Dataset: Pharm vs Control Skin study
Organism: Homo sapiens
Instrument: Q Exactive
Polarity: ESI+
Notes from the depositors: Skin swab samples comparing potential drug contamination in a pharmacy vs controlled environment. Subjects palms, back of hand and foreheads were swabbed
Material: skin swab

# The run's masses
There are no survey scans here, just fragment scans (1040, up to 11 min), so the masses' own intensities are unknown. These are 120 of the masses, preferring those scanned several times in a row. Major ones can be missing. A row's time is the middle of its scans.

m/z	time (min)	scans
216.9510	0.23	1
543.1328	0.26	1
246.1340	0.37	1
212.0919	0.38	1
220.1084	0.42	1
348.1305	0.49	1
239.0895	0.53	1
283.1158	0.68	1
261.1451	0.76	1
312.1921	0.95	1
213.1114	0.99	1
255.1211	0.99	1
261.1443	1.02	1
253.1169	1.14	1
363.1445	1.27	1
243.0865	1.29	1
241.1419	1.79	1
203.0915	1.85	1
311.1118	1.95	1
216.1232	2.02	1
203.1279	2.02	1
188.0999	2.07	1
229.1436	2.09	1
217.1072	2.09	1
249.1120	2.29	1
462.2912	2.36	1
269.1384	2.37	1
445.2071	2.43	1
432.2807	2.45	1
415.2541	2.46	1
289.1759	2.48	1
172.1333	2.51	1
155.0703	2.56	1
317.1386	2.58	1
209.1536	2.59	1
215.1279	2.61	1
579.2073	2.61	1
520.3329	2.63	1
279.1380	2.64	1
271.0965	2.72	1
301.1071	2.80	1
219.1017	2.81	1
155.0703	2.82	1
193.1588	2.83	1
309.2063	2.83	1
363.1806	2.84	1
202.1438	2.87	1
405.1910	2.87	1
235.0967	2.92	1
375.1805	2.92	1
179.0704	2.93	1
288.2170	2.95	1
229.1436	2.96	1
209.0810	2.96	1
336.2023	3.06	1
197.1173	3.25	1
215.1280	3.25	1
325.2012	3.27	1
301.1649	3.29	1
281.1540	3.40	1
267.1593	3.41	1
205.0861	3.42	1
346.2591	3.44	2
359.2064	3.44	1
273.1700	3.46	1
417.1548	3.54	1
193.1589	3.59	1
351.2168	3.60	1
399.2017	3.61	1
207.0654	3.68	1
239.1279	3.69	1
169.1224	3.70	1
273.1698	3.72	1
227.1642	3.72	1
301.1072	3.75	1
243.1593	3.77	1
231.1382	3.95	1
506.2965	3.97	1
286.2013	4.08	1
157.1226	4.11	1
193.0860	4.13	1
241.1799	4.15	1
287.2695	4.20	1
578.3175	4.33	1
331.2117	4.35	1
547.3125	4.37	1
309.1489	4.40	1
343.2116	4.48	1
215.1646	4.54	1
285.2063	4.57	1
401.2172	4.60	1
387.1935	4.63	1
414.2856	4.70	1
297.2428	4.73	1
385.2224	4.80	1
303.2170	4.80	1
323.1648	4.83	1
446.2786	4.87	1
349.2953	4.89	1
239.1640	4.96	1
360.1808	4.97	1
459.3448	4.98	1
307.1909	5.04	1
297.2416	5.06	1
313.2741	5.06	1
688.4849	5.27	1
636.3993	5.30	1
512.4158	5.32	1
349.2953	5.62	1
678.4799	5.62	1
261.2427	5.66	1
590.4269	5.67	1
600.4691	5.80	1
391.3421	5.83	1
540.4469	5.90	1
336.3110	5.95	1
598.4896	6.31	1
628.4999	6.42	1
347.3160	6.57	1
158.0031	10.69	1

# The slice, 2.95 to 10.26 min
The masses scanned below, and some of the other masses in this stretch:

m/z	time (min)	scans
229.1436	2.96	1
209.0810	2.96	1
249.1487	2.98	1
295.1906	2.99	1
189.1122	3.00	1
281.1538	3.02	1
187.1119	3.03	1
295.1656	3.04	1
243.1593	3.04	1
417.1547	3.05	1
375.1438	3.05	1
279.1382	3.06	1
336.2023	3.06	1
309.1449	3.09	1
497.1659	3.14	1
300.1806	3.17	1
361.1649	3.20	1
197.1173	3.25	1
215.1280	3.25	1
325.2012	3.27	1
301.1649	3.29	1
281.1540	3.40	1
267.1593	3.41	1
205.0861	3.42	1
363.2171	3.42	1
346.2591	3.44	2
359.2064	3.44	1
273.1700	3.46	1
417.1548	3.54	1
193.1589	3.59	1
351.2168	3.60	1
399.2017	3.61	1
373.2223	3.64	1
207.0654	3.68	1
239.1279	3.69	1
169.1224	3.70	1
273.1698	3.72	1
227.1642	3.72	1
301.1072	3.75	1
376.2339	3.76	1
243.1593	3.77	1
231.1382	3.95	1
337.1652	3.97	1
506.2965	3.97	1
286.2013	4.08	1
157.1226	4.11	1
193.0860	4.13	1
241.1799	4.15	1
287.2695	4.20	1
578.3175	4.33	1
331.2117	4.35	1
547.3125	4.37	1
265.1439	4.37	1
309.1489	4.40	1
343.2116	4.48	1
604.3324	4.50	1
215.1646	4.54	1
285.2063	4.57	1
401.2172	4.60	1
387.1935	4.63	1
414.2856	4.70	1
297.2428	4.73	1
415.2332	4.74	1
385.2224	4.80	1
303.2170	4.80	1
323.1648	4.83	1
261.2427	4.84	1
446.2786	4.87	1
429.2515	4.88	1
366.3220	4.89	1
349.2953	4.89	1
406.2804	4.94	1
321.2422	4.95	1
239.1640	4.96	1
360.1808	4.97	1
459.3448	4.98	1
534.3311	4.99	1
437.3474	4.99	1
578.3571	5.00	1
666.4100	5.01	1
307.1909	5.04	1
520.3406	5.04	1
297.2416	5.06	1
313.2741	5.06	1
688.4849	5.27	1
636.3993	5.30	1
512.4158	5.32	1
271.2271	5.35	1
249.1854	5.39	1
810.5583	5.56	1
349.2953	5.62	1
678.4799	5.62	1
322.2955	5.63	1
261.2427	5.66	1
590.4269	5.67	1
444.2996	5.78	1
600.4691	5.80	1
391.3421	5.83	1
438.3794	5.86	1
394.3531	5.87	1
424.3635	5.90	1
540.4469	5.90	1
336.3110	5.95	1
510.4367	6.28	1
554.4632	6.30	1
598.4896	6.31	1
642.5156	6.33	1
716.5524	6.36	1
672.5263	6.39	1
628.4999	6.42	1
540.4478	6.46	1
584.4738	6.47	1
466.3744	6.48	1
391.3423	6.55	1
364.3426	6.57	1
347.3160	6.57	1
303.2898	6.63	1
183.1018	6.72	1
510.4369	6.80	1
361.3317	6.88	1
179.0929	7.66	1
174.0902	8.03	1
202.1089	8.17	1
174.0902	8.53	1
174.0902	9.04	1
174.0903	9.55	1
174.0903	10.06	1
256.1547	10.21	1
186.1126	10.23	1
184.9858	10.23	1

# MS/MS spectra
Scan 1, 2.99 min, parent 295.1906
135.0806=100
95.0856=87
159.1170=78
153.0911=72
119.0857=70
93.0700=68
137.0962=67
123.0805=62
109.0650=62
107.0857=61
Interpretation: Ion formula C17H27O4+; adduct and structure open. Estimated probability 1.00.
Peaks: 159.1170 C12H15+ | 153.0911 C9H13O2+ | 137.0962 C9H13O+ | 135.0806 C9H11O+ | 123.0805 C8H11O+ | 119.0857 C9H11+ | 109.0650 C7H9O+ | 107.0857 C8H11+ | 95.0856 C7H11+ | 93.0700 C7H9+

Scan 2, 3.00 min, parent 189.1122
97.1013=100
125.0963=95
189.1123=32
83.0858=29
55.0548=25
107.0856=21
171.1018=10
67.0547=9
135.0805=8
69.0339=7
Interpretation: Neutral formula C9H16O4 ([M+H]+); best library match Azelaic acid, SMILES O=C(O)CCCCCCCC(=O)O. In shorthand, FA 9:1;O2.
Peaks: 189.1123 precursor | 171.1018 C9H15O3+ loss of H2O | 135.0805 C9H11O+ loss of 3 H2O | 125.0963 C8H13O+ loss of CH2O2 + H2O | 107.0856 C8H11+ | 97.1013 C7H13+ loss of C2H4O4 | 83.0858 C6H11+ | 69.0339 C4H5O+ | 67.0547 C5H7+ | 55.0548 C4H7+

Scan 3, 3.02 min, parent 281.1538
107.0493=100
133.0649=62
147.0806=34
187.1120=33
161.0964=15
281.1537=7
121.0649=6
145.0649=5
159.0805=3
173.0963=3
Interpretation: Ion formula C19H21O2+; adduct and structure open. Estimated probability 0.98.
Peaks: 281.1537 precursor | 187.1120 C13H15O+ loss of C6H6O | 161.0964 C11H13O+ | 147.0806 C10H11O+ | 145.0649 C10H9O+ | 133.0649 C9H9O+ | 121.0649 C8H9O+ | 107.0493 C7H7O+

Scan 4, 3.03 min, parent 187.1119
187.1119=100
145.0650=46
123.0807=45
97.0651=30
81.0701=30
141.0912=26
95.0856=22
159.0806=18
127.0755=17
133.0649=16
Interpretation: Ion formula C13H15O+; adduct and structure open. Estimated probability 0.93.
Peaks: 187.1119 precursor | 159.0806 C11H11O+ loss of C2H4 | 145.0650 C10H9O+ loss of C3H6 | 133.0649 C9H9O+ loss of C4H6 | 123.0807 C8H11O+ loss of C5H4 | 97.0651 C6H9O+ loss of C7H6 | 95.0856 C7H11+ loss of C6H4O | 81.0701 C6H9+

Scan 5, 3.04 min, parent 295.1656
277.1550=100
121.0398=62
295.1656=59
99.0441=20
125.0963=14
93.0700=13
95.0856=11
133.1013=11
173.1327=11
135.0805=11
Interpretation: C15H23N2O4+; most likely C15H22N2O4 as [M+H]+. No structure assigned. Estimated probability 0.86.
Peaks: 295.1656 precursor | 277.1550 C15H21N2O3+ loss of H2O | 173.1327 C13H17+ | 135.0805 C9H11O+ | 133.1013 C10H13+ | 125.0963 C8H13O+ | 121.0398 C6H5N2O+ | 99.0441 C5H7O2+ | 95.0856 C7H11+ | 93.0700 C7H9+

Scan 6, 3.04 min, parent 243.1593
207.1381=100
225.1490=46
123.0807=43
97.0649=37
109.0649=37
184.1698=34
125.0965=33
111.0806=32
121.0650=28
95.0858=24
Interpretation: C13H23O4+; most likely C13H22O4 as [M+H]+. No structure assigned. Estimated probability 0.84.
Peaks: 225.1490 C13H21O3+ loss of H2O | 207.1381 C13H19O2+ loss of 2 H2O | 125.0965 C8H13O+ | 123.0807 C8H11O+ | 121.0650 C8H9O+ | 111.0806 C7H11O+ | 109.0649 C7H9O+ | 97.0649 C6H9O+ | 95.0858 C7H11+

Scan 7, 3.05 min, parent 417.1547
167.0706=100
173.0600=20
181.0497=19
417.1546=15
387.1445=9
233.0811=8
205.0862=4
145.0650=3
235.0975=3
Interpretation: Ion formula C22H25O8+; adduct and structure open. Estimated probability 0.99.
Peaks: 417.1546 precursor | 387.1445 C21H23O7+ loss of CH2O | 233.0811 C13H13O4+ | 181.0497 C9H9O4+ | 173.0600 C11H9O2+ | 167.0706 C9H11O3+

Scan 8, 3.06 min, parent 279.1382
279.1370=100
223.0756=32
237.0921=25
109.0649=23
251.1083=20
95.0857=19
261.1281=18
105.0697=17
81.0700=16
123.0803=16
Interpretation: Ion formula C19H19O2+; adduct and structure open. Estimated probability 0.99.
Peaks: 279.1370 precursor | 261.1281 C19H17O+ loss of H2O | 237.0921 C16H13O2+ loss of C3H6 | 223.0756 C15H11O2+ loss of C4H8 | 123.0803 C8H11O+ | 109.0649 C7H9O+ | 105.0697 C8H9+ | 95.0857 C7H11+ | 81.0700 C6H9+
Chance of each structure for C19H18O2 [M+H]+: 0.21 Oc1ccc2cc1-c1cc(ccc1O)CCC=CC=CC2 | 0.79 other

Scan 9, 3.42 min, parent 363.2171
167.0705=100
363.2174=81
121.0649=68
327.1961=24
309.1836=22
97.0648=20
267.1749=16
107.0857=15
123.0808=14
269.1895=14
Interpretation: Tentatively Hydrocortisone, CC12CCC(=O)C=C1CCC1C2C(O)CC2(C)C1CCC2(O)C(=O)CO or a related isomer (C21H30O5, [M+H]+). Estimated probability 0.62.
Peaks: 363.2174 precursor | 327.1961 C21H27O3+ loss of 2 H2O | 269.1895 C19H25O+ loss of C2H6O4 | 267.1749 C19H23O+ | 167.0705 C9H11O3+ | 123.0808 C8H11O+ | 121.0649 C8H9O+ | 107.0857 C8H11+ | 97.0648 C6H9O+
Chance of each structure for C21H30O5 [M+H]+: 0.12 Hydrocortisone, CC12CCC(=O)C=C1CCC1C2C(O)CC2(C)C1CCC2(O)C(=O)CO | 0.04 CC12CCC(=O)C=C1CCC1(O)C2CCC2(C)C1CCC2(O)C(=O)CO | 0.03 18-hydroxycorticosterone, CC12CCC(=O)C=C1CCC1C2C(O)CC2(CO)C(C(=O)CO)CCC12 | 0.81 other

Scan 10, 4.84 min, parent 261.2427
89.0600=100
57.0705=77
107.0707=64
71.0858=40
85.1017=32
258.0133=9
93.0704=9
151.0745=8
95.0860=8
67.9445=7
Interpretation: Tentatively 2-(2-undecoxyethoxy)ethanol, CCCCCCCCCCCOCCOCCO or a related isomer (C15H32O3, [M+H]+). Estimated probability 0.52.
Peaks: 107.0707 C4H11O3+ | 95.0860 C7H11+ | 93.0704 C7H9+ | 85.1017 C6H13+ | 71.0858 C5H11+ | 57.0705 C4H9+
Chance of each structure for C15H32O3 [M+H]+: 0.43 2-(2-undecoxyethoxy)ethanol, CCCCCCCCCCCOCCOCCO | 0.57 other

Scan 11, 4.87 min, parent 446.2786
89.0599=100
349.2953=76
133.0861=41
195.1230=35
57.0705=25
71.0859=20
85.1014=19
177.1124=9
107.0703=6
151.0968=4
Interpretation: Tentatively CCCCCCCCCCCOCCOCCOCCOCCOS(=O)(=O)O or a related isomer (C19H40O8S, [M+NH4]+). Estimated probability 0.59. Likely class: Organic sulfuric acids and derivatives.
Peaks: 349.2953 C19H41O5+ loss of H3NO3S | 195.1230 C8H19O5+ | 177.1124 C8H17O4+ | 151.0968 C6H15O4+ | 133.0861 C6H13O3+ | 107.0703 C4H11O3+ | 89.0599 C4H9O2+ | 85.1014 C6H13+ | 71.0859 C5H11+ | 57.0705 C4H9+

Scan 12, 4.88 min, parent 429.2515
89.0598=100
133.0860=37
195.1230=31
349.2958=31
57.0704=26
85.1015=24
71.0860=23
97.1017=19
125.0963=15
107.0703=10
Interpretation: Comes out with scan 11, and together they fit one molecule, C19H40O8S, as [M+NH4]+ there and [M+H]+ here. So this ion is probably C19H41O8S+.
Peaks: 349.2958 C19H41O5+ loss of SO3 | 195.1230 C8H19O5+ | 133.0860 C6H13O3+ | 125.0963 C8H13O+ | 107.0703 C4H11O3+ | 97.1017 C7H13+ | 89.0598 C4H9O2+ | 85.1015 C6H13+ | 71.0860 C5H11+ | 57.0704 C4H9+
Chance of each structure for C19H40O8S [M+H]+: 0.38 CCCCCCCCCCCOCCOCCOCCOCCOS(=O)(=O)O | 0.62 other

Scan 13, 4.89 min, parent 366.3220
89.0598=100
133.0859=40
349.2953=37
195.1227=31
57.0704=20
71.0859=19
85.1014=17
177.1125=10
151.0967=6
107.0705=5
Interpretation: Tentatively 2-[2-[2-(2-undecoxyethoxy)ethoxy]ethoxy]ethanol, CCCCCCCCCCCOCCOCCOCCOCCO or a related isomer (C19H40O5, [M+NH4]+). Estimated probability 0.52.
Peaks: 349.2953 C19H41O5+ loss of NH3 | 195.1227 C8H19O5+ | 151.0967 C6H15O4+ | 107.0705 C4H11O3+ | 85.1014 C6H13+ | 71.0859 C5H11+ | 57.0704 C4H9+
Chance of each structure for C19H40O5 [M+NH4]+: 0.31 2-[2-[2-(2-undecoxyethoxy)ethoxy]ethoxy]ethanol, CCCCCCCCCCCOCCOCCOCCOCCO | 0.04 2-[2-[2-[2-(9-methyldecoxy)ethoxy]ethoxy]ethoxy]ethanol, CC(C)CCCCCCCCOCCOCCOCCOCCO | 0.65 other

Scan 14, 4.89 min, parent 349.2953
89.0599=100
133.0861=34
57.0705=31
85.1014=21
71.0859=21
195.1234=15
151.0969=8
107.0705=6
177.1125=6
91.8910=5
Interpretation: Appears at about the same time as scan 13, and together they fit one molecule, C19H40O5, as [M+NH4]+ there and [M+H]+ here. Tentatively 2-[2-[2-(2-undecoxyethoxy)ethoxy]ethoxy]ethanol, CCCCCCCCCCCOCCOCCOCCOCCO or a related isomer (C19H40O5, [M+H]+). Estimated probability 0.53.
Peaks: 195.1234 C8H19O5+ | 151.0969 C6H15O4+ | 107.0705 C4H11O3+ | 85.1014 C6H13+ | 71.0859 C5H11+ | 57.0705 C4H9+
Chance of each structure for C19H40O5 [M+H]+: 0.42 2-[2-[2-(2-undecoxyethoxy)ethoxy]ethoxy]ethanol, CCCCCCCCCCCOCCOCCOCCOCCO | 0.58 other

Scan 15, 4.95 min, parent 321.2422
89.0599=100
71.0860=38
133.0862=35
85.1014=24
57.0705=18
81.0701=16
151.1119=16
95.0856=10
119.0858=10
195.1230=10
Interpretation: Low-mass fragments fit 151.1119 C10H15O+, 133.0862 C6H13O3+, 119.0858 C9H11+, 95.0856 C7H11+, 89.0599 C4H9O2+, 85.1014 C6H13+, 81.0701 C6H9+, 71.0860 C5H11+.

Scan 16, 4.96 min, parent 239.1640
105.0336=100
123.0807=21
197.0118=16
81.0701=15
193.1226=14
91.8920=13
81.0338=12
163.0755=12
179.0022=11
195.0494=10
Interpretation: C14H23O3+; most likely C14H22O3 as [M+H]+. No structure assigned. Estimated probability 0.90.
Peaks: 193.1226 C12H17O2+ loss of C2H6O | 123.0807 C8H11O+ | 105.0336 C7H5O+ | 81.0701 C6H9+ | 81.0338 C5H5O+
Chance of each structure for C14H22O3 [M+H]+: 0.13 CCOC(=O)CCCCCCCc1ccco1 (in silico) | 0.87 other

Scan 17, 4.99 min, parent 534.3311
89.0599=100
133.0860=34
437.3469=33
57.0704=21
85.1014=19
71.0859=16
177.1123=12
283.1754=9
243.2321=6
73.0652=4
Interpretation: C23H52NO10S+; most likely C23H48O10S as [M+NH4]+. No structure assigned. Estimated probability 0.89.
Peaks: 437.3469 C23H49O7+ loss of H3NO3S | 283.1754 C12H27O7+ | 243.2321 C15H31O2+ | 177.1123 C8H17O4+ | 133.0860 C6H13O3+ | 89.0599 C4H9O2+ | 85.1014 C6H13+ | 73.0652 C4H9O+ | 71.0859 C5H11+ | 57.0704 C4H9+
Chance of each structure for C23H48O10S [M+NH4]+: 0.19 CCCCCCCCCCCOCCOCCOCCOCCOCCOCCOS(=O)(=O)O (in silico) | 0.81 other

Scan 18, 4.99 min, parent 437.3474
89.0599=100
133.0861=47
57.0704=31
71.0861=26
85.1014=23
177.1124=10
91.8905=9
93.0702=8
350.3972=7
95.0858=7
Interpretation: Tentatively CCCCCCCCCCCOCCOCCOCCOCCOCCOCCO or a related isomer (C23H48O7, [M+H]+). Estimated probability 0.52.
Peaks: 177.1124 C8H17O4+ | 133.0861 C6H13O3+ | 95.0858 C7H11+ | 93.0702 C7H9+ | 89.0599 C4H9O2+ | 85.1014 C6H13+ | 71.0861 C5H11+ | 57.0704 C4H9+
Chance of each structure for C23H48O7 [M+H]+: 0.35 CCCCCCCCCCCOCCOCCOCCOCCOCCOCCO | 0.65 other

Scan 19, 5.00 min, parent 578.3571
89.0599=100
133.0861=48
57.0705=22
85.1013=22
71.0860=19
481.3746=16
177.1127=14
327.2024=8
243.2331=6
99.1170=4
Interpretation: Tentatively CCCCCCCCCCCOCCOCCOCCOCCOCCOCCOCCOS(=O)(=O)O or a related isomer (C25H52O11S, [M+NH4]+). Estimated probability 0.50.
Peaks: 481.3746 C25H53O8+ loss of H3NO3S | 327.2024 C14H31O8+ | 243.2331 C15H31O2+ | 177.1127 C8H17O4+ | 133.0861 C6H13O3+ | 99.1170 C7H15+ | 89.0599 C4H9O2+ | 85.1013 C6H13+ | 71.0860 C5H11+ | 57.0705 C4H9+

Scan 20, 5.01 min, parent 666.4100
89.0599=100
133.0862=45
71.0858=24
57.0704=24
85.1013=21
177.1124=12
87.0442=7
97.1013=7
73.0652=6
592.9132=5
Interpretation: Low-mass fragments fit 133.0862 C6H13O3+, 97.1013 C7H13+, 89.0599 C4H9O2+, 87.0442 C4H7O2+, 85.1013 C6H13+, 73.0652 C4H9O+, 71.0858 C5H11+, 57.0704 C4H9+.

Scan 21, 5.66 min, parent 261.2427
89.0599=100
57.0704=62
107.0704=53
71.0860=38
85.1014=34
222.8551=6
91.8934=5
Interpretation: Tentatively 2-(2-undecoxyethoxy)ethanol, CCCCCCCCCCCOCCOCCO or a related isomer (C15H32O3, [M+H]+). Estimated probability 0.52. Likely class: Organooxygen compounds.
Peaks: 107.0704 C4H11O3+ | 85.1014 C6H13+ | 71.0860 C5H11+ | 57.0704 C4H9+
Chance of each structure for C15H32O3 [M+H]+: 0.43 2-(2-undecoxyethoxy)ethanol, CCCCCCCCCCCOCCOCCO | 0.57 other

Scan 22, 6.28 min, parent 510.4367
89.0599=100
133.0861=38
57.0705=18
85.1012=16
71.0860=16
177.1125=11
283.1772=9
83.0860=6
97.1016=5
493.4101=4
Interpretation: Tentatively CCCCCCCCCCCCCCCOCCOCCOCCOCCOCCOCCO or a related isomer (C27H56O7, [M+NH4]+). Estimated probability 0.52.
Peaks: 493.4101 C27H57O7+ loss of NH3 | 97.1016 C7H13+ | 85.1012 C6H13+ | 83.0860 C6H11+ | 71.0860 C5H11+ | 57.0705 C4H9+
Chance of each structure for C27H56O7 [M+NH4]+: 0.34 CCCCCCCCCCCCCCCOCCOCCOCCOCCOCCOCCO | 0.66 other

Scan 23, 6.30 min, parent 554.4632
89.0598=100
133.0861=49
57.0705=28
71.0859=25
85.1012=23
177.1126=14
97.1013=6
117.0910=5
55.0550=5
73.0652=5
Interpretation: Tentatively CCCCCCCCCCCCCCCOCCOCCOCCOCCOCCOCCOCCO or a related isomer (C29H60O8, [M+NH4]+). Estimated probability 0.64.
Peaks: 117.0910 C6H13O2+ | 97.1013 C7H13+ | 85.1012 C6H13+ | 73.0652 C4H9O+ | 71.0859 C5H11+ | 57.0705 C4H9+ | 55.0550 C4H7+

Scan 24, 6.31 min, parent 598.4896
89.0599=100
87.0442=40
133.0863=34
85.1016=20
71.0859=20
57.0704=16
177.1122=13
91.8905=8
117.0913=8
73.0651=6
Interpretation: Tentatively CCCCCCCCCCCCCCCOCCOCCOCCOCCOCCOCCOCCOCCO or a related isomer (C31H64O9, [M+NH4]+). Estimated probability 0.63. Likely class: Organooxygen compounds.
Peaks: 117.0913 C6H13O2+ | 87.0442 C4H7O2+ | 85.1016 C6H13+ | 73.0651 C4H9O+ | 71.0859 C5H11+ | 57.0704 C4H9+

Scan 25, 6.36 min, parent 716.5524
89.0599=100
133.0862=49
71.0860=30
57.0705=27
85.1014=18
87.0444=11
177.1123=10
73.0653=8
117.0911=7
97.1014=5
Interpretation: Tentatively CCCCCCCCCCCCCCOCCOCCOCCOCCOCCOCCOCCOCCOCCOCCOCCO or a related isomer (C36H74O12, [M+NH4]+). Estimated probability 0.57. Likely class: Organooxygen compounds.
Peaks: 177.1123 C8H17O4+ | 133.0862 C6H13O3+ | 117.0911 C6H13O2+ | 97.1014 C7H13+ | 89.0599 C4H9O2+ | 87.0444 C4H7O2+ | 85.1014 C6H13+ | 73.0653 C4H9O+ | 71.0860 C5H11+ | 57.0705 C4H9+

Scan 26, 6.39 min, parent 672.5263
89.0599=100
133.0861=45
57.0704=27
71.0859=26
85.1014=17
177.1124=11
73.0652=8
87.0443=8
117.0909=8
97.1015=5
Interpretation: Tentatively CCCCCCCCCCCCCCOCCOCCOCCOCCOCCOCCOCCOCCOCCOCCO or a related isomer (C34H70O11, [M+NH4]+). Estimated probability 0.60.
Peaks: 177.1124 C8H17O4+ | 133.0861 C6H13O3+ | 117.0909 C6H13O2+ | 97.1015 C7H13+ | 89.0599 C4H9O2+ | 87.0443 C4H7O2+ | 85.1014 C6H13+ | 73.0652 C4H9O+ | 71.0859 C5H11+ | 57.0704 C4H9+

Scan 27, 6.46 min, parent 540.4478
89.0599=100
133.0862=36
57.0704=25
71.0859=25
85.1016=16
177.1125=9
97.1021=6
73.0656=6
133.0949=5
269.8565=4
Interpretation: Tentatively CCCCCCCCCCCCCCOCCOCCOCCOCCOCCOCCOCCO or a related isomer (C28H58O8, [M+NH4]+). Estimated probability 0.52.
Peaks: 97.1021 C7H13+ | 85.1016 C6H13+ | 73.0656 C4H9O+ | 71.0859 C5H11+ | 57.0704 C4H9+
Chance of each structure for C28H58O8 [M+NH4]+: 0.41 CCCCCCCCCCCCCCOCCOCCOCCOCCOCCOCCOCCO | 0.59 other

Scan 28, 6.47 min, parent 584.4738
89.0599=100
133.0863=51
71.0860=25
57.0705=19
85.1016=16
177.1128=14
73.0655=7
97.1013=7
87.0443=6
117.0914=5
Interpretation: Tentatively CCCCCCCCCCCCCCOCCOCCOCCOCCOCCOCCOCCOCCO or a related isomer (C30H62O9, [M+NH4]+). Estimated probability 0.61. Likely class: Organooxygen compounds.
Peaks: 177.1128 C8H17O4+ | 133.0863 C6H13O3+ | 117.0914 C6H13O2+ | 97.1013 C7H13+ | 89.0599 C4H9O2+ | 87.0443 C4H7O2+ | 85.1016 C6H13+ | 73.0655 C4H9O+ | 71.0860 C5H11+ | 57.0705 C4H9+

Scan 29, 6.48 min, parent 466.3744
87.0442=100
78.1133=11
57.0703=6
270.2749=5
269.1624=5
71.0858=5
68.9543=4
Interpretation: C24H52NO7+; most likely C24H48O7 as [M+NH4]+. No structure assigned. A better scan would help confirm this. Estimated probability 0.82.
Peaks: 87.0442 C4H7O2+ | 71.0858 C5H11+ | 57.0703 C4H9+
Chance of each structure for C24H48O7 [M+NH4]+: 0.29 CCCCCCCCCCCCOCCOCCOCCOCCOCCOC(C)=O | 0.10 CCCCCCCCCCCCCCOCCOCCOCCOCCOCC(=O)O | 0.61 other

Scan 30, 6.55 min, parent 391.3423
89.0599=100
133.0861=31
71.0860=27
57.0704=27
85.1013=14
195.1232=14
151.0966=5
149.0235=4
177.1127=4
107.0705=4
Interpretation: Tentatively 2-[2-[2-(2-tetradecoxyethoxy)ethoxy]ethoxy]ethanol, CCCCCCCCCCCCCCOCCOCCOCCOCCO or a related isomer (C22H46O5, [M+H]+). Estimated probability 0.65. Likely class: Organooxygen compounds.
Peaks: 195.1232 C8H19O5+ | 151.0966 C6H15O4+ | 85.1013 C6H13+ | 71.0860 C5H11+ | 57.0704 C4H9+

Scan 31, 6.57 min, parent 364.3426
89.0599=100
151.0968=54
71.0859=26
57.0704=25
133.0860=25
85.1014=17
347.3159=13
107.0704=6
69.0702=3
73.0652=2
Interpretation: Tentatively 2-[2-(2-tetradecoxyethoxy)ethoxy]ethanol, CCCCCCCCCCCCCCOCCOCCOCCO or a related isomer (C20H42O4, [M+NH4]+). Estimated probability 0.53.
Peaks: 347.3159 C20H43O4+ loss of NH3 | 151.0968 C6H15O4+ | 107.0704 C4H11O3+ | 85.1014 C6H13+ | 71.0859 C5H11+ | 57.0704 C4H9+
Chance of each structure for C20H42O4 [M+NH4]+: 0.36 2-[2-(2-tetradecoxyethoxy)ethoxy]ethanol, CCCCCCCCCCCCCCOCCOCCOCCO | 0.64 other

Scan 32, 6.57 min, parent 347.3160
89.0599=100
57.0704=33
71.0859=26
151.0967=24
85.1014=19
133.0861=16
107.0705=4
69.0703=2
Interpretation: Elutes with scan 31, and together they fit one molecule, C20H42O4, as [M+NH4]+ there and [M+H]+ here. Tentatively 2-[2-(2-tetradecoxyethoxy)ethoxy]ethanol, CCCCCCCCCCCCCCOCCOCCOCCO or a related isomer (C20H42O4, [M+H]+). Estimated probability 0.53.
Peaks: 151.0967 C6H15O4+ | 107.0705 C4H11O3+ | 85.1014 C6H13+ | 71.0859 C5H11+ | 57.0704 C4H9+
Chance of each structure for C20H42O4 [M+H]+: 0.41 2-[2-(2-tetradecoxyethoxy)ethoxy]ethanol, CCCCCCCCCCCCCCOCCOCCOCCO | 0.59 other

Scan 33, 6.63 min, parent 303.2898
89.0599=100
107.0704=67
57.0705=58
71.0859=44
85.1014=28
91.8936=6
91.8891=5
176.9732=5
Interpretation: Tentatively 2-(2-tetradecoxyethoxy)ethanol, CCCCCCCCCCCCCCOCCOCCO or a related isomer (C18H38O3, [M+H]+). Estimated probability 0.51. Likely class: Organooxygen compounds.
Peaks: 107.0704 C4H11O3+ | 85.1014 C6H13+ | 71.0859 C5H11+ | 57.0705 C4H9+
Chance of each structure for C18H38O3 [M+H]+: 0.38 2-(2-tetradecoxyethoxy)ethanol, CCCCCCCCCCCCCCOCCOCCO | 0.62 other

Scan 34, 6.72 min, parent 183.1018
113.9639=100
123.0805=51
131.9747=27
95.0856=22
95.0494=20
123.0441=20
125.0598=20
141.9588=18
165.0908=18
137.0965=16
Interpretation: C10H15O3+; most likely C10H14O3 as [M+H]+. No structure assigned. Estimated probability 0.80.
Peaks: 165.0908 C10H13O2+ loss of H2O | 137.0965 C9H13O+ loss of CH2O2 | 125.0598 C7H9O2+ loss of C3H6O | 123.0805 C8H11O+ loss of C2H4O2 | 123.0441 C7H7O2+ loss of C3H8O | 95.0856 C7H11+ loss of C3H4O3 | 95.0494 C6H7O+ loss of C4H8O2

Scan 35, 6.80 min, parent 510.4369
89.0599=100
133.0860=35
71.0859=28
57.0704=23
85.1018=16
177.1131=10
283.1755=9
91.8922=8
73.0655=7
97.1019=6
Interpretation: Tentatively CCCCCCCCCCCCCCCOCCOCCOCCOCCOCCOCCO or a related isomer (C27H56O7, [M+NH4]+). Estimated probability 0.64.
Peaks: 283.1755 C12H27O7+ | 97.1019 C7H13+ | 85.1018 C6H13+ | 73.0655 C4H9O+ | 71.0859 C5H11+ | 57.0704 C4H9+

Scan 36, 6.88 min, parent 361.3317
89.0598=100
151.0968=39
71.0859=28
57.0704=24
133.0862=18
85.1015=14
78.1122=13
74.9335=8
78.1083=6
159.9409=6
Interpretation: Tentatively 2-[2-(2-pentadecoxyethoxy)ethoxy]ethanol, CCCCCCCCCCCCCCCOCCOCCOCCO or a related isomer (C21H44O4, [M+H]+). Estimated probability 0.52.
Peaks: 151.0968 C6H15O4+ | 85.1015 C6H13+ | 71.0859 C5H11+ | 57.0704 C4H9+
Chance of each structure for C21H44O4 [M+H]+: 0.38 2-[2-(2-pentadecoxyethoxy)ethoxy]ethanol, CCCCCCCCCCCCCCCOCCOCCOCCO | 0.62 other

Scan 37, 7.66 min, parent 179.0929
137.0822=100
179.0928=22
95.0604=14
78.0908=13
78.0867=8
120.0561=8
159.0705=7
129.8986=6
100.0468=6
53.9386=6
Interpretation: C8H11N4O+; most likely C8H10N4O as [M+H]+. No structure assigned. Estimated probability 0.79.
Peaks: 179.0928 precursor | 137.0822 C6H9N4+ loss of C2H2O | 120.0561 C6H6N3+ loss of C2H5NO | 95.0604 C5H7N2+ loss of C3H4N2O

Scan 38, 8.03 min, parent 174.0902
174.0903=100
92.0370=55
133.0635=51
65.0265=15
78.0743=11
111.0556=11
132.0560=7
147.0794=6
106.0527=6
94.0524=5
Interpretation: Neutral losses: HCN to 147.0794. Low-mass fragments fit 132.0560 C7H6N3+.

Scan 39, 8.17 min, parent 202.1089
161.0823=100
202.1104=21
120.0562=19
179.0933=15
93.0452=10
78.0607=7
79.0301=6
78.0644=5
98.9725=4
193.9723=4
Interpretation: Ion formula C10H12N5+; adduct and structure open. A better scan would help confirm this. Estimated probability 0.98.
Peaks: 202.1104 precursor | 161.0823 C8H9N4+ loss of C2H3N | 120.0562 C6H6N3+ loss of C4H6N2 | 93.0452 C5H5N2+ | 79.0301 C4H3N2+

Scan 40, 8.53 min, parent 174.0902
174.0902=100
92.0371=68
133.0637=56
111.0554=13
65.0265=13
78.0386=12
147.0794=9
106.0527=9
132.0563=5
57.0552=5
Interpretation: Neutral losses: HCN to 147.0794.

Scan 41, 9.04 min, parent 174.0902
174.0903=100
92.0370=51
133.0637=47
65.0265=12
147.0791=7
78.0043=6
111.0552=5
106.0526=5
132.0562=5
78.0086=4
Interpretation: Neutral losses: HCN to 147.0791. Low-mass fragments fit 132.0562 C7H6N3+.

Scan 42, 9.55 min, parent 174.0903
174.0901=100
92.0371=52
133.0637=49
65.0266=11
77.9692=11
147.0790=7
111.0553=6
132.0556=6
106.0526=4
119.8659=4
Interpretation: Neutral losses: HCN to 147.0790. Low-mass fragments fit 132.0556 C7H6N3+.

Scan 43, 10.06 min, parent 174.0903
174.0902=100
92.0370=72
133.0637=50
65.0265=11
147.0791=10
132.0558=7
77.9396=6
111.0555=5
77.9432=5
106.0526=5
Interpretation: Neutral losses: HCN to 147.0791. Low-mass fragments fit 132.0558 C7H6N3+.

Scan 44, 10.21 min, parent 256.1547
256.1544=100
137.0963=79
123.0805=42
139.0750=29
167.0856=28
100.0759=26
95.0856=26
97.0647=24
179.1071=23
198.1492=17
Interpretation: Ion formula probably C13H22NO4+. Estimated probability 0.81.
Peaks: 256.1544 precursor | 198.1492 C11H20NO2+ loss of C2H2O2 | 179.1071 C11H15O2+ loss of C2H7NO2 | 167.0856 C13H11+ | 139.0750 C8H11O2+ | 137.0963 C9H13O+ | 123.0805 C8H11O+ | 100.0759 C5H10NO+ | 97.0647 C6H9O+ | 95.0856 C7H11+

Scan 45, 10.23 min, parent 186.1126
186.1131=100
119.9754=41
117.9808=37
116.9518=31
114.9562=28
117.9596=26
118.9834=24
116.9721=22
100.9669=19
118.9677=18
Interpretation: Ion formula C9H16NO3+; adduct and structure open. A better scan would help confirm this.

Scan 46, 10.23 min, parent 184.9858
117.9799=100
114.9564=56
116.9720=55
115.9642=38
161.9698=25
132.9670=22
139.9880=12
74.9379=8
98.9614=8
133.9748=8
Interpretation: Likely inorganic or metal-containing ion. Estimated probability 0.80.

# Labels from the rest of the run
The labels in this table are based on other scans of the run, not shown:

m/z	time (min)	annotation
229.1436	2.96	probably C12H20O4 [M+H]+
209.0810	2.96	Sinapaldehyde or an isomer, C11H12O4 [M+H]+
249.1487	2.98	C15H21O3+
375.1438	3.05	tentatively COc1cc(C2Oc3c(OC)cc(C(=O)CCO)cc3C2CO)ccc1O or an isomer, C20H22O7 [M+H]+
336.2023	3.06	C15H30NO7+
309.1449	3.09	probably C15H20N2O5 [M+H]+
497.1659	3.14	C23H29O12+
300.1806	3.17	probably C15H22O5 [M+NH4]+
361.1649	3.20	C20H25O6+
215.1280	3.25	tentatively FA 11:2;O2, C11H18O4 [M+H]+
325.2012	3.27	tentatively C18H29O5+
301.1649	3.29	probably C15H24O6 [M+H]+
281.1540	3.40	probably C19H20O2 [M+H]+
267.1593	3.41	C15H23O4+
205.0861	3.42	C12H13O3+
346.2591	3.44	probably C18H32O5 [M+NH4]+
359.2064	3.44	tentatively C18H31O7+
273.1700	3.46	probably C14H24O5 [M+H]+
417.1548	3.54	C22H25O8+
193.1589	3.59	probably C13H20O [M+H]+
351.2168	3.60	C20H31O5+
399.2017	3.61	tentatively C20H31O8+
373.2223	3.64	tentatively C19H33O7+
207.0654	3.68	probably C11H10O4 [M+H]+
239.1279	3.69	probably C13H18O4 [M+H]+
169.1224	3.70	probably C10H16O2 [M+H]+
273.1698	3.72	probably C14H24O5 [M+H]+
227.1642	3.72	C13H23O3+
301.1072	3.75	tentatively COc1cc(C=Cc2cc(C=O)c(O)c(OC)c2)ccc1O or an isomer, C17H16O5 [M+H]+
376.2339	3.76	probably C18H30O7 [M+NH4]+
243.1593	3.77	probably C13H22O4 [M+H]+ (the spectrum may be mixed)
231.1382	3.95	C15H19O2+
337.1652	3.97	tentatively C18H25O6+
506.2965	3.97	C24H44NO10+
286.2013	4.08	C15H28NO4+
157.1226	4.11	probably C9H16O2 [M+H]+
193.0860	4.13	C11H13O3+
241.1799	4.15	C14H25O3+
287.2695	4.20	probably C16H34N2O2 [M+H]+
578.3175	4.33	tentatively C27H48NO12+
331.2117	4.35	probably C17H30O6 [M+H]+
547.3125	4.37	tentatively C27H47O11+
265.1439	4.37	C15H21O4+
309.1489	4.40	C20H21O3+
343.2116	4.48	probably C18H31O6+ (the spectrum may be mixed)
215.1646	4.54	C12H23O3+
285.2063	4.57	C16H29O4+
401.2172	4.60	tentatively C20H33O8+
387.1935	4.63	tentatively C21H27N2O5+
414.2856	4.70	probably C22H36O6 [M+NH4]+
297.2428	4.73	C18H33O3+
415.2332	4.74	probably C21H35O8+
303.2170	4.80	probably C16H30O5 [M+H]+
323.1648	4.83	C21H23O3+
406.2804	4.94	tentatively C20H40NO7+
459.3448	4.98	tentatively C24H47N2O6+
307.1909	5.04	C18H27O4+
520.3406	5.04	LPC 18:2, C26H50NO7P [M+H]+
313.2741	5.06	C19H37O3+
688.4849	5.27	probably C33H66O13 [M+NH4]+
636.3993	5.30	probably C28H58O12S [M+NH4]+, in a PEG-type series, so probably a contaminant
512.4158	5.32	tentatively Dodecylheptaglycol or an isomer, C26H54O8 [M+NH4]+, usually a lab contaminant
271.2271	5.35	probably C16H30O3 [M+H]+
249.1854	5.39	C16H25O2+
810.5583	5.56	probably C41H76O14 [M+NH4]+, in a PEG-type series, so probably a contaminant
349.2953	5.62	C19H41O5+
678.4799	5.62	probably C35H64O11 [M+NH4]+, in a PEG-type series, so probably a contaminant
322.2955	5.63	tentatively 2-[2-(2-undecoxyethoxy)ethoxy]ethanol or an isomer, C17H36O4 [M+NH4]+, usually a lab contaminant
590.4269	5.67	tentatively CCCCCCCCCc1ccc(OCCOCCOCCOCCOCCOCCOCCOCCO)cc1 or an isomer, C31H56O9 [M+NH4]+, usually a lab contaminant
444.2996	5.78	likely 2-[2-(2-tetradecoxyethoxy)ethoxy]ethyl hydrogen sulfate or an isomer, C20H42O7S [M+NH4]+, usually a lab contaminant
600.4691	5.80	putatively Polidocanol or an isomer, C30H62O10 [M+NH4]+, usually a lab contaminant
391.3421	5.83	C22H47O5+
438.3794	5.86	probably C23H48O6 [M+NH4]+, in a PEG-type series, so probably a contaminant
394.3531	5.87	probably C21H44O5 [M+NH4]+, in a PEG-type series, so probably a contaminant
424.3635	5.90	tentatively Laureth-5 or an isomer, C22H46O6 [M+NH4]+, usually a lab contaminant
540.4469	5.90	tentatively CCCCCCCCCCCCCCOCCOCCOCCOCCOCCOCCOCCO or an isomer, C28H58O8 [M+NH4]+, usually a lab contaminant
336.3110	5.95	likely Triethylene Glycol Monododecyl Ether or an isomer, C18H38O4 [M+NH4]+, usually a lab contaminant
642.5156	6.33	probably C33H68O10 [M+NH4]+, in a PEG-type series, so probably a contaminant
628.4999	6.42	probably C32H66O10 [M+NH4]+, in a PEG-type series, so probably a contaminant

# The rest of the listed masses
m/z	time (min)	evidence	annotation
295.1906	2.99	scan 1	C17H27O4+
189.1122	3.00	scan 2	putatively Azelaic acid, C9H16O4 [M+H]+
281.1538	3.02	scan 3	C19H21O2+
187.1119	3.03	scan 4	C13H15O+
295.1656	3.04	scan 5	probably C15H22N2O4 [M+H]+
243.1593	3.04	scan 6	probably C13H22O4 [M+H]+
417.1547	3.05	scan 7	C22H25O8+
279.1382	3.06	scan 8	C19H19O2+
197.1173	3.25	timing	probably [M+H-H2O]+ of the molecule that gives 215.1280 (tentatively FA 11:2;O2)
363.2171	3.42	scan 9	tentatively Hydrocortisone or an isomer, C21H30O5 [M+H]+
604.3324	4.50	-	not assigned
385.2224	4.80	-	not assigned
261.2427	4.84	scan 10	tentatively 2-(2-undecoxyethoxy)ethanol or an isomer, C15H32O3 [M+H]+, usually a lab contaminant
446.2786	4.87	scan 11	tentatively CCCCCCCCCCCOCCOCCOCCOCCOS(=O)(=O)O or an isomer, C19H40O8S [M+NH4]+, usually a lab contaminant
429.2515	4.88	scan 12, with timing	probably [M+H]+ of the molecule that gives 446.2786 (tentatively CCCCCCCCCCCOCCOCCOCCOCCOS(=O)(=O)O or an isomer), usually a lab contaminant
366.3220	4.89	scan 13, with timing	probably [M+NH4]+ of the molecule that gives 349.2953 (C19H40O5), usually a lab contaminant
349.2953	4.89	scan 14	tentatively 2-[2-[2-(2-undecoxyethoxy)ethoxy]ethoxy]ethanol or an isomer, C19H40O5 [M+H]+, usually a lab contaminant
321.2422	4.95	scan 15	not assigned
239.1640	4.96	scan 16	probably C14H22O3 [M+H]+
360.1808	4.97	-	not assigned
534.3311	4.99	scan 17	probably C23H48O10S [M+NH4]+, in a PEG-type series, so probably a contaminant
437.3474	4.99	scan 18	tentatively CCCCCCCCCCCOCCOCCOCCOCCOCCOCCO or an isomer, C23H48O7 [M+H]+, usually a lab contaminant
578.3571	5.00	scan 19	tentatively CCCCCCCCCCCOCCOCCOCCOCCOCCOCCOCCOS(=O)(=O)O or an isomer, C25H52O11S [M+NH4]+, usually a lab contaminant
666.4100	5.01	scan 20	not assigned
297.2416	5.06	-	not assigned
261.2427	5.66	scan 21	tentatively 2-(2-undecoxyethoxy)ethanol or an isomer, C15H32O3 [M+H]+, usually a lab contaminant
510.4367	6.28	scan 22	tentatively CCCCCCCCCCCCCCCOCCOCCOCCOCCOCCOCCO or an isomer, C27H56O7 [M+NH4]+, usually a lab contaminant
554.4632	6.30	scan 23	tentatively CCCCCCCCCCCCCCCOCCOCCOCCOCCOCCOCCOCCO or an isomer, C29H60O8 [M+NH4]+, usually a lab contaminant
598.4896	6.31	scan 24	tentatively CCCCCCCCCCCCCCCOCCOCCOCCOCCOCCOCCOCCOCCO or an isomer, C31H64O9 [M+NH4]+, usually a lab contaminant
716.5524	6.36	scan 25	tentatively CCCCCCCCCCCCCCOCCOCCOCCOCCOCCOCCOCCOCCOCCOCCOCCO or an isomer, C36H74O12 [M+NH4]+, usually a lab contaminant
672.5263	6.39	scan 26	tentatively CCCCCCCCCCCCCCOCCOCCOCCOCCOCCOCCOCCOCCOCCOCCO or an isomer, C34H70O11 [M+NH4]+, usually a lab contaminant
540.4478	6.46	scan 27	tentatively CCCCCCCCCCCCCCOCCOCCOCCOCCOCCOCCOCCO or an isomer, C28H58O8 [M+NH4]+, usually a lab contaminant
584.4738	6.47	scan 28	tentatively CCCCCCCCCCCCCCOCCOCCOCCOCCOCCOCCOCCOCCO or an isomer, C30H62O9 [M+NH4]+, usually a lab contaminant
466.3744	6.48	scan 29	probably C24H48O7 [M+NH4]+
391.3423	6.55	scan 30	tentatively 2-[2-[2-(2-tetradecoxyethoxy)ethoxy]ethoxy]ethanol or an isomer, C22H46O5 [M+H]+, usually a lab contaminant
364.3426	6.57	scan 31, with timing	probably [M+NH4]+ of the molecule that gives 347.3160 (tentatively 2-[2-(2-tetradecoxyethoxy)ethoxy]ethanol or an isomer), usually a lab contaminant
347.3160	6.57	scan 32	tentatively 2-[2-(2-tetradecoxyethoxy)ethoxy]ethanol or an isomer, C20H42O4 [M+H]+, usually a lab contaminant
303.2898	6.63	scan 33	tentatively 2-(2-tetradecoxyethoxy)ethanol or an isomer, C18H38O3 [M+H]+, usually a lab contaminant
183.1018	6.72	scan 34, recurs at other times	probably C10H14O3 [M+H]+ (perhaps background, or a peak's tail)
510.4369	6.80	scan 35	tentatively CCCCCCCCCCCCCCCOCCOCCOCCOCCOCCOCCO or an isomer, C27H56O7 [M+NH4]+, usually a lab contaminant
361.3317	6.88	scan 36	tentatively 2-[2-(2-pentadecoxyethoxy)ethoxy]ethanol or an isomer, C21H44O4 [M+H]+, usually a lab contaminant
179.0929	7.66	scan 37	probably C8H10N4O [M+H]+
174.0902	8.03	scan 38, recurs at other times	not assigned (perhaps background, or a peak's tail)
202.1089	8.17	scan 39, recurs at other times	probably C10H12N5+ (perhaps background, or a peak's tail)
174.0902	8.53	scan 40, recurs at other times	not assigned (perhaps background, or a peak's tail)
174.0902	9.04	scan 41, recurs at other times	not assigned (perhaps background, or a peak's tail)
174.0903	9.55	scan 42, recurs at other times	not assigned (perhaps background, or a peak's tail)
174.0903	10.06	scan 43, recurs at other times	not assigned (perhaps background, or a peak's tail)
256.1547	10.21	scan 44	tentatively C13H22NO4+
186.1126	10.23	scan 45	probably C9H16NO3+
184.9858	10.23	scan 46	probably an inorganic or metal-containing ion

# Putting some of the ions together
- At 3.25 min, 2 masses probably come from one molecule, tentatively FA 11:2;O2 (C11H18O4): 215.1280 [M+H]+ and 197.1173 [M+H-H2O]+.
- At 4.87 min, 2 masses probably come from one molecule, tentatively CCCCCCCCCCCOCCOCCOCCOCCOS(=O)(=O)O or an isomer (C19H40O8S), usually a lab contaminant: 446.2786 [M+NH4]+ and 429.2515 [M+H]+.
- At 4.89 min, 2 masses probably come from one molecule, tentatively 2-[2-[2-(2-undecoxyethoxy)ethoxy]ethoxy]ethanol or an isomer (C19H40O5), usually a lab contaminant: 349.2953 [M+H]+ and 366.3220 [M+NH4]+.
- At 6.57 min, 2 masses probably come from one molecule, tentatively 2-[2-(2-tetradecoxyethoxy)ethoxy]ethanol or an isomer (C20H42O4), usually a lab contaminant: 347.3160 [M+H]+ and 364.3426 [M+NH4]+.